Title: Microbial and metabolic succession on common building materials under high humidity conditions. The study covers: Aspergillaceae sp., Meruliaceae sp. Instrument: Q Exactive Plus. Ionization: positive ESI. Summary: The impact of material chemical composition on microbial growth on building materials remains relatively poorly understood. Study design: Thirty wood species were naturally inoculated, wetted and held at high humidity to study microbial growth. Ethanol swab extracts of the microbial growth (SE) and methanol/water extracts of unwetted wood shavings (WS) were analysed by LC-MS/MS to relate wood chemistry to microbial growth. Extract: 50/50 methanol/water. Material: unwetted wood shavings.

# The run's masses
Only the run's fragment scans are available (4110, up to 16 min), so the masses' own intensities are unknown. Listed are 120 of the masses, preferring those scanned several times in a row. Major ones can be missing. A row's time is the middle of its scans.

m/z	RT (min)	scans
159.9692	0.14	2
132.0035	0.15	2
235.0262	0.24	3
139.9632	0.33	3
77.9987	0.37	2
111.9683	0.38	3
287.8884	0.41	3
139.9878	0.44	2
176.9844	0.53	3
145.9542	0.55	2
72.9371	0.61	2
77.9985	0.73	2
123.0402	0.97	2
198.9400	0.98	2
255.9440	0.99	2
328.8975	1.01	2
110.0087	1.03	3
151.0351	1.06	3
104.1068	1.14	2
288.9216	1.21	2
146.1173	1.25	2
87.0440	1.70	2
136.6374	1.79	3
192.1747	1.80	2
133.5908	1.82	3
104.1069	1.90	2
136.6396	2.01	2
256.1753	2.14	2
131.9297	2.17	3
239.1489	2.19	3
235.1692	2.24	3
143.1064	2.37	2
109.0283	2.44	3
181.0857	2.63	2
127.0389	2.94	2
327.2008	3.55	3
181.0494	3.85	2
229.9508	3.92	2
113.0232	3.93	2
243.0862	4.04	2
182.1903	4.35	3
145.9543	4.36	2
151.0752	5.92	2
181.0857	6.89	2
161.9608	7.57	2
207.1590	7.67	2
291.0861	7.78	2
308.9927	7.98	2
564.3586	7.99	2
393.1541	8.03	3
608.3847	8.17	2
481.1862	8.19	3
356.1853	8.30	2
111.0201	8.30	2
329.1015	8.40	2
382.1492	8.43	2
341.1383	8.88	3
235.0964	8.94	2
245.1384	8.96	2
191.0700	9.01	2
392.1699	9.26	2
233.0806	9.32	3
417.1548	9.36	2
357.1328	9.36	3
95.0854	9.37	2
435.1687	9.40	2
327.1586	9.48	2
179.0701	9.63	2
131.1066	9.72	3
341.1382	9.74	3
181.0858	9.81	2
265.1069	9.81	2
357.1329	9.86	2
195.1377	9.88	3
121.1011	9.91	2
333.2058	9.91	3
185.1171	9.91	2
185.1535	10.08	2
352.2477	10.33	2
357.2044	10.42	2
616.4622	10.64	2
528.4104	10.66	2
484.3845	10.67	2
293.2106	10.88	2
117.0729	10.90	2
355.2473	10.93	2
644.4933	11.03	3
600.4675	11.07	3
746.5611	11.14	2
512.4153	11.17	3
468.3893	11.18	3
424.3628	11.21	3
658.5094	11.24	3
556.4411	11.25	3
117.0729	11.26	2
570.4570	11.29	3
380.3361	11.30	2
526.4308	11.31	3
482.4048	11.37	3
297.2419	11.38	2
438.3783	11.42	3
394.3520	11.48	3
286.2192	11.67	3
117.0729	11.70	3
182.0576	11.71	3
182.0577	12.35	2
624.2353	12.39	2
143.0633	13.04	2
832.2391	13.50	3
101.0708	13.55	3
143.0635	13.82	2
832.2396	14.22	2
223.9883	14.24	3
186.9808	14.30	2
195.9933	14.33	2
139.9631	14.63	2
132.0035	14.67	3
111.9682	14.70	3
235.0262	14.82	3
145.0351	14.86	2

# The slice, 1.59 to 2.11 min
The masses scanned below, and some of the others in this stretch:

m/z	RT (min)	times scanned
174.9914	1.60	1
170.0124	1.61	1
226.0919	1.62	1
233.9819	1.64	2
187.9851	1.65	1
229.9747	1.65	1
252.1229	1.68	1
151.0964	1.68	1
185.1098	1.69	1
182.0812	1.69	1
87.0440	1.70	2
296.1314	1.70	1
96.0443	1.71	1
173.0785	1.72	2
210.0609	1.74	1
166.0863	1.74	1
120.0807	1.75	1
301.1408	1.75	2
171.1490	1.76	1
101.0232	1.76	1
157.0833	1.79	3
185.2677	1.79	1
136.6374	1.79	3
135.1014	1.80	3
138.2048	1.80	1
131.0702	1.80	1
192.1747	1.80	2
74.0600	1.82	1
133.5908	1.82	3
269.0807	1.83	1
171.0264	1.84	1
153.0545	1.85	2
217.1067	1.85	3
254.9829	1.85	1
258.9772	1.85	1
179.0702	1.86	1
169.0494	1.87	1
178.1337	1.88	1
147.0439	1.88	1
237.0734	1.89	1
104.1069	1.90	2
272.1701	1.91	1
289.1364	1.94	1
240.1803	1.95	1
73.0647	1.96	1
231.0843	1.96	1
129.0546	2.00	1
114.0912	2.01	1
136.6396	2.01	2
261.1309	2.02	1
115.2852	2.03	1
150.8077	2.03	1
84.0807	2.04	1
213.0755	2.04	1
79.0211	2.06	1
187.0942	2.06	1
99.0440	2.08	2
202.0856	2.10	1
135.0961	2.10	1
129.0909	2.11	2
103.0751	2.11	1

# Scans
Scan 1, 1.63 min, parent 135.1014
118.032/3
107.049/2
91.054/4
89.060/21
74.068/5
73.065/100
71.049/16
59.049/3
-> Ion formula C6H15O3+; adduct and structure open. Estimated probability 1.00. Class: Organooxygen compounds. May be an in-source fragment.
Peak formulas, by exact mass:
- 71.049 C4H7O+
- 73.065 C4H9O+ (loss of C2H6O2)
- 89.060 C4H9O2+ (loss of C2H6O)

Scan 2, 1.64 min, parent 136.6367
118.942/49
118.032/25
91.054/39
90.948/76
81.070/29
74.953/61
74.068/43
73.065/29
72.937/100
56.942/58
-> No confident formula. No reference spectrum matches.

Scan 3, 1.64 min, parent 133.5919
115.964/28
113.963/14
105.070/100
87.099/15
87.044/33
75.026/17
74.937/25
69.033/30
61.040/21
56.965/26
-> No confident formula. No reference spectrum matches.

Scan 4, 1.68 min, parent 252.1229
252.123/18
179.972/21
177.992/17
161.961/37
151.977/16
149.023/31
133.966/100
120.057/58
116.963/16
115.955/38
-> Tentative composition C13H18NO4+. Some main peaks are unassigned, so the spectrum may be mixed.

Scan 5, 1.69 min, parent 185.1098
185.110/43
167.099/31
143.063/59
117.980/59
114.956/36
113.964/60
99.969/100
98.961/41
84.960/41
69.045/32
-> Neutral losses: H2O to 167.099, C3H6 to 143.063. By mass alone: 69.045 C3H5N2+. No confident formula. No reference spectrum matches.

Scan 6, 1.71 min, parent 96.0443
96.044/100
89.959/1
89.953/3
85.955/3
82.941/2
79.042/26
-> Tentative formulas, best first: C5H6NO+, score 0.36. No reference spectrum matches.

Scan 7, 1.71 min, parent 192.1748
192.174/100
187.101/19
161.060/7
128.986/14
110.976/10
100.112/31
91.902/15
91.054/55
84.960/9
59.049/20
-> Tentative composition C13H22N+.

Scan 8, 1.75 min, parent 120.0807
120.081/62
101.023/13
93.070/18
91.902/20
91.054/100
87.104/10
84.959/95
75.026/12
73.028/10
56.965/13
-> Ion formula C8H10N+; adduct and structure open.

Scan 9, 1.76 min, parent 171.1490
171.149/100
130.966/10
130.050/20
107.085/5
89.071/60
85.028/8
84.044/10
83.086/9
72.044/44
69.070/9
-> C9H19N2O+; most likely C9H18N2O as [M+H]+. No structure assigned. Estimated probability 0.90.
Peak formulas, by exact mass:
- 69.070 C5H9+
- 72.044 C3H6NO+ (loss of C6H13N)
- 83.086 C6H11+ (loss of C3H8N2O)
- 84.044 C4H6NO+ (loss of C5H13N)
- 89.071 C3H9N2O+ (loss of C6H10)
- 107.085 C8H11+
- 171.149 C9H19N2O+ precursor

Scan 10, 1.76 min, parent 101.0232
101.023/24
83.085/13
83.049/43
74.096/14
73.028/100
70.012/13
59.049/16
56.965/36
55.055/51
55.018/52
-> C4H5O3+; most likely C4H4O3 as [M+H]+. No structure assigned.

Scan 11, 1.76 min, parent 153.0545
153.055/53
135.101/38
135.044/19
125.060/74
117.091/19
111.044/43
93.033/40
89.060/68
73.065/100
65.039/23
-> Ion formula C8H9O3+; adduct and structure open.

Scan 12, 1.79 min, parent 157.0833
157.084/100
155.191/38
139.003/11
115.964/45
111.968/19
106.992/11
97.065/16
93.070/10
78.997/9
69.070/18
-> Tentative composition C6H14NaO3+. This scan alone may not settle the call.

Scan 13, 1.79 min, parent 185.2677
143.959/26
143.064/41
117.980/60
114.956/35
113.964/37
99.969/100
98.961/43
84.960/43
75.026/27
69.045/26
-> No confident formula. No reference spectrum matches.

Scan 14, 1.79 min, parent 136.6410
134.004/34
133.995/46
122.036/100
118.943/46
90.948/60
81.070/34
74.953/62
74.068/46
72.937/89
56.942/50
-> No confident formula. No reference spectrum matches.

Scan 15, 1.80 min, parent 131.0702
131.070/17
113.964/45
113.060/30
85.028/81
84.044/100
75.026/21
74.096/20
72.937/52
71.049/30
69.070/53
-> Ion formula C6H11O3+; adduct and structure open.

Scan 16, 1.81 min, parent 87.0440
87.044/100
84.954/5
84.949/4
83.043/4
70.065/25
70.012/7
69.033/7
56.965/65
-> Neutral losses: H2O to 69.033. No confident formula. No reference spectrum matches.

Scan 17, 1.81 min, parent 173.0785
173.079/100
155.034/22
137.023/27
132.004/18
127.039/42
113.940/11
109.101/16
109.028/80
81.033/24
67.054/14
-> Tentative composition C6H14NaO4+. The call may need more than this one scan. Some main peaks are unassigned, so the spectrum may be mixed.

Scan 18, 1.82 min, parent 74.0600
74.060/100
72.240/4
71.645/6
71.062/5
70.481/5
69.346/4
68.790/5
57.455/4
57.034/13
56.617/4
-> Ion formula C3H8NO+; adduct and structure open.

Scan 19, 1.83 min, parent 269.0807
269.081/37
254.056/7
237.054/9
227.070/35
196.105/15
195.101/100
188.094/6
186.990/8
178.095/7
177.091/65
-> Neutral losses: C2H2O to 227.070. No confident formula. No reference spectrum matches.

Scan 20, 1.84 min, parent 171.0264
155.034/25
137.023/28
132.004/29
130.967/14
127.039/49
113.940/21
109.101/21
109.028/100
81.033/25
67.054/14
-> Tentative composition C5H8NaO5+. Another ion of the same compound would help confirm this. Some main peaks are unassigned, so the spectrum may be mixed.

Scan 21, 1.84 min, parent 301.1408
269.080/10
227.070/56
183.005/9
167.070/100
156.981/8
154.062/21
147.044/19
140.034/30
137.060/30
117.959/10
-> Tentative composition C16H22NaO4+. Estimated probability 0.68.
Peak formulas, by exact mass:
- 137.060 C8H9O2+
- 147.044 C9H7O2+
- 154.062 C8H10O3+•
- 167.070 C9H11O3+

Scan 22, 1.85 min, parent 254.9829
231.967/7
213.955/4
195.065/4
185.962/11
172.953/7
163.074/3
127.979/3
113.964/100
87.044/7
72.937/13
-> Likely inorganic or metal-containing ion. Estimated probability 0.80.

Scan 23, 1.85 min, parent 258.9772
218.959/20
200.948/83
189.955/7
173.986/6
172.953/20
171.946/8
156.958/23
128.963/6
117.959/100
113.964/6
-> Likely inorganic or metal-containing ion. Estimated probability 0.80.

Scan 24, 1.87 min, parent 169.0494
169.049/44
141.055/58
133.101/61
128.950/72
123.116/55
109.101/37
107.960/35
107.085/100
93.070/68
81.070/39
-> C8H9O4+; most likely C8H8O4 as [M+H]+. No structure assigned. Some main peaks are unassigned, so the spectrum may be mixed.

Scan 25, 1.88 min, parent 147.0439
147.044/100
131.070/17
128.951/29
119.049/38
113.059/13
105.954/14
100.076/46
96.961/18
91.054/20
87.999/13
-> Neutral losses: CO to 119.049. By mass alone: 91.054 C7H7+. No confident formula. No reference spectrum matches.

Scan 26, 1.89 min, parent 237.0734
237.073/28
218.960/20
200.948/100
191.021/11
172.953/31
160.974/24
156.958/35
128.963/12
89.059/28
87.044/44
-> Tentative composition C10H14NaO5+. Another ion of the same compound would help confirm this. Some main peaks are unassigned, so the spectrum may be mixed.

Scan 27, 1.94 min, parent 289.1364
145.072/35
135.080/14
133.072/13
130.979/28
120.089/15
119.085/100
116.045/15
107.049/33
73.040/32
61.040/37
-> By mass alone: 119.085 C9H11+, 73.040 C2H5N2O+. No confident formula. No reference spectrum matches.

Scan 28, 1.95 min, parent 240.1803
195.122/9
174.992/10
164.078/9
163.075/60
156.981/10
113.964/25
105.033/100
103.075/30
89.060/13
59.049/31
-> Ion formula C10H26NO5+; adduct and structure open.

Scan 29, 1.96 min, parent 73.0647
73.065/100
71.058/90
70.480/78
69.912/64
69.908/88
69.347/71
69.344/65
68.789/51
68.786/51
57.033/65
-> Ion formula C4H9O+; adduct and structure open. May be an in-source fragment.

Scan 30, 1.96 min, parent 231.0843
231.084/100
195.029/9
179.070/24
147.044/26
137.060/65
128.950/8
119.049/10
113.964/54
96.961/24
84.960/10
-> Tentative composition C8H16NaO6+. Another ion of the same compound would help confirm this.

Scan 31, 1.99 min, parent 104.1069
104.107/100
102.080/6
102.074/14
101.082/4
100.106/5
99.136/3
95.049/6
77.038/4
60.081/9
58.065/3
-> Tentative composition C5H14NO+.

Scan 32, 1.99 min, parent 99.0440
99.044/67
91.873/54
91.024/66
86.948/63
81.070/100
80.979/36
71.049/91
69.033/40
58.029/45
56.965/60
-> Tentative composition C5H7O2+. May be an in-source fragment.

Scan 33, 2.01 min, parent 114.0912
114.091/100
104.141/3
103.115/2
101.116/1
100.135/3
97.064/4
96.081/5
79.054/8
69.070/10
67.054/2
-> C6H12NO+; most likely C6H11NO as [M+H]+. No structure assigned. Estimated probability 0.83.
Chance of each structure for C6H11NO [M+H]+:
- Caprolactam, OC1=NCCCCC1 (0.33)
- not listed (0.67)
Peak formulas, by exact mass:
- 67.054 C5H7+ (loss of CH5NO)
- 69.070 C5H9+ (loss of CH3NO)
- 79.054 C6H7+ (loss of H2O + NH3)
- 96.081 C6H10N+ (loss of H2O)
- 97.064 C6H9O+ (loss of NH3)
- 114.091 C6H12NO+ precursor

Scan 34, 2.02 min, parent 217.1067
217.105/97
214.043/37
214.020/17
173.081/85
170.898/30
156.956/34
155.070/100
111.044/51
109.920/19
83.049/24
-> Tentative composition C10H17O5+. Estimated probability 0.69.
Peak formulas, by exact mass:
- 83.049 C5H7O+
- 111.044 C6H7O2+
- 155.070 C8H11O3+ (loss of C2H6O2)
- 173.081 C8H13O4+ (loss of C2H4O)
- 217.105 C10H17O5+ precursor

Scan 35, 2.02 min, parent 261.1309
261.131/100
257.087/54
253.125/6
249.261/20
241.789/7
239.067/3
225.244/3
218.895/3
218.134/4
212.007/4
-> Ion formula C10H22NaO6+; adduct and structure open. Another ion of the same compound would help confirm this.

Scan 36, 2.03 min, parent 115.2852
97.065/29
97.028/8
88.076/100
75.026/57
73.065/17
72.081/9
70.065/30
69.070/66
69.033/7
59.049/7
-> No confident formula. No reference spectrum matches.

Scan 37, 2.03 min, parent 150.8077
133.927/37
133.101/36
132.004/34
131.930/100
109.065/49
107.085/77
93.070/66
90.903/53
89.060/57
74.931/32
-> No confident formula. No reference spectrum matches.

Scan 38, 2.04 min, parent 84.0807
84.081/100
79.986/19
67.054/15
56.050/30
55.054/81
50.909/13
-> C5H10N+; most likely C5H9N as [M+H]+. No structure assigned. Estimated probability 0.83.
Chance of each structure for C5H9N [M+H]+:
- 1,2,3,6-Tetrahydropyridine, C1=CCNCC1 (0.38)
- 1-Piperideine, C1=NCCCC1 (0.14)
- 2-methyl-5-azabicyclo[2.1.0]pentane, CC1CC2NC12 (0.13)
- not listed (0.35)
Peak formulas, by exact mass:
- 55.054 C4H7+ (loss of CH3N)
- 56.050 C3H6N+ (loss of C2H4)
- 67.054 C5H7+ (loss of NH3)
- 84.081 C5H10N+ precursor

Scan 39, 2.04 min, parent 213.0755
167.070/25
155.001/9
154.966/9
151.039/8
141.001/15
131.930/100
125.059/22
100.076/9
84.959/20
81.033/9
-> C10H13O5+; most likely C10H12O5 as [M+H]+. No structure assigned. Some main peaks are unassigned, so the spectrum may be mixed.

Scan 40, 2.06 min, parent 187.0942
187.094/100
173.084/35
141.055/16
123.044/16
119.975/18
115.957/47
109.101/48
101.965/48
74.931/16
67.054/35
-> Ion formula C7H16NaO4+; adduct and structure open. Another ion of the same compound would help confirm this. Some main peaks are unassigned, so the spectrum may be mixed.

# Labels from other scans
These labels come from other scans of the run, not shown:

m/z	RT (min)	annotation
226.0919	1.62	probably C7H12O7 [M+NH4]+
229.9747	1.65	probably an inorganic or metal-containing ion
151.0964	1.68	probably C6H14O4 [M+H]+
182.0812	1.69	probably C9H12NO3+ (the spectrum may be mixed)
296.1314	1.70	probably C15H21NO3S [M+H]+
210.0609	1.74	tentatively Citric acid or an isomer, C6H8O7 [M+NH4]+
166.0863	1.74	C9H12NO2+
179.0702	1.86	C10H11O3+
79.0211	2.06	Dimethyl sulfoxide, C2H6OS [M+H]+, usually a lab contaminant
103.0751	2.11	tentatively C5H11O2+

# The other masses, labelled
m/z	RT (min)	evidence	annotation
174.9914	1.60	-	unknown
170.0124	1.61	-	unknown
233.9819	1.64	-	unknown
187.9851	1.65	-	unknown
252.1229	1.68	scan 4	tentatively C13H18NO4+ (the spectrum may be mixed)
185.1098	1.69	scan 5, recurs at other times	unknown (perhaps background, or a peak's tail)
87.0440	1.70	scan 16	unknown
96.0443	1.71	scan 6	unknown
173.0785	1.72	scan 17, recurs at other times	tentatively C6H14NaO4+ (the spectrum may be mixed) (perhaps background, or a peak's tail)
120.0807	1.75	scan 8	probably C8H10N+
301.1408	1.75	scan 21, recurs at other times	tentatively C16H22NaO4+ (perhaps background, or a peak's tail)
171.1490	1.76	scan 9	probably C9H18N2O [M+H]+
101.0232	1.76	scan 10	probably C4H4O3 [M+H]+
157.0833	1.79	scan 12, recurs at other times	tentatively C6H14NaO3+ (perhaps background, or a peak's tail)
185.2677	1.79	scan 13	unknown
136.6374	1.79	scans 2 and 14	unknown
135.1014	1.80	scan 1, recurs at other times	C6H15O3+ (perhaps background, or a peak's tail)
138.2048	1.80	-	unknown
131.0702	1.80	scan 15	probably C6H11O3+
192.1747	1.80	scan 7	tentatively C13H22N+
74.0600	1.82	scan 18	probably C3H8NO+
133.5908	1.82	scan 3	unknown
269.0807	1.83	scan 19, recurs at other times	unknown (perhaps background, or a peak's tail)
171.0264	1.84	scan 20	tentatively C5H8NaO5+ (the spectrum may be mixed)
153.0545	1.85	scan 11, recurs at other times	probably C8H9O3+ (perhaps background, or a peak's tail)
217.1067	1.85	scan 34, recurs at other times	tentatively C10H17O5+ (perhaps background, or a peak's tail)
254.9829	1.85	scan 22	probably an inorganic or metal-containing ion
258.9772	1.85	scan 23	probably an inorganic or metal-containing ion
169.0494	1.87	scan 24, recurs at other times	probably C8H8O4 [M+H]+ (the spectrum may be mixed) (perhaps background, or a peak's tail)
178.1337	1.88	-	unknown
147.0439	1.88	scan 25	unknown
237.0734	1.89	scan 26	tentatively C10H14NaO5+ (the spectrum may be mixed)
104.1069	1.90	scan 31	tentatively C5H14NO+
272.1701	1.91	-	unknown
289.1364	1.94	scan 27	unknown
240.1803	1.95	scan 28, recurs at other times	probably C10H26NO5+ (perhaps background, or a peak's tail)
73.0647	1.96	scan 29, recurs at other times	probably C4H9O+ (perhaps background, or a peak's tail)
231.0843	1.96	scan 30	tentatively C8H16NaO6+
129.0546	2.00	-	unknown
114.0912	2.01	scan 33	probably C6H11NO [M+H]+
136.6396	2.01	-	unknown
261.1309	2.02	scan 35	probably C10H22NaO6+
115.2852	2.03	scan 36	unknown
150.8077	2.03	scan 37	unknown
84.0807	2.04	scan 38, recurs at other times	probably C5H9N [M+H]+ (perhaps background, or a peak's tail)
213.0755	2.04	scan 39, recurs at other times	probably C10H12O5 [M+H]+ (the spectrum may be mixed) (perhaps background, or a peak's tail)
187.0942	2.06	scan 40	probably C7H16NaO4+ (the spectrum may be mixed)
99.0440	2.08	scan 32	tentatively C5H7O2+
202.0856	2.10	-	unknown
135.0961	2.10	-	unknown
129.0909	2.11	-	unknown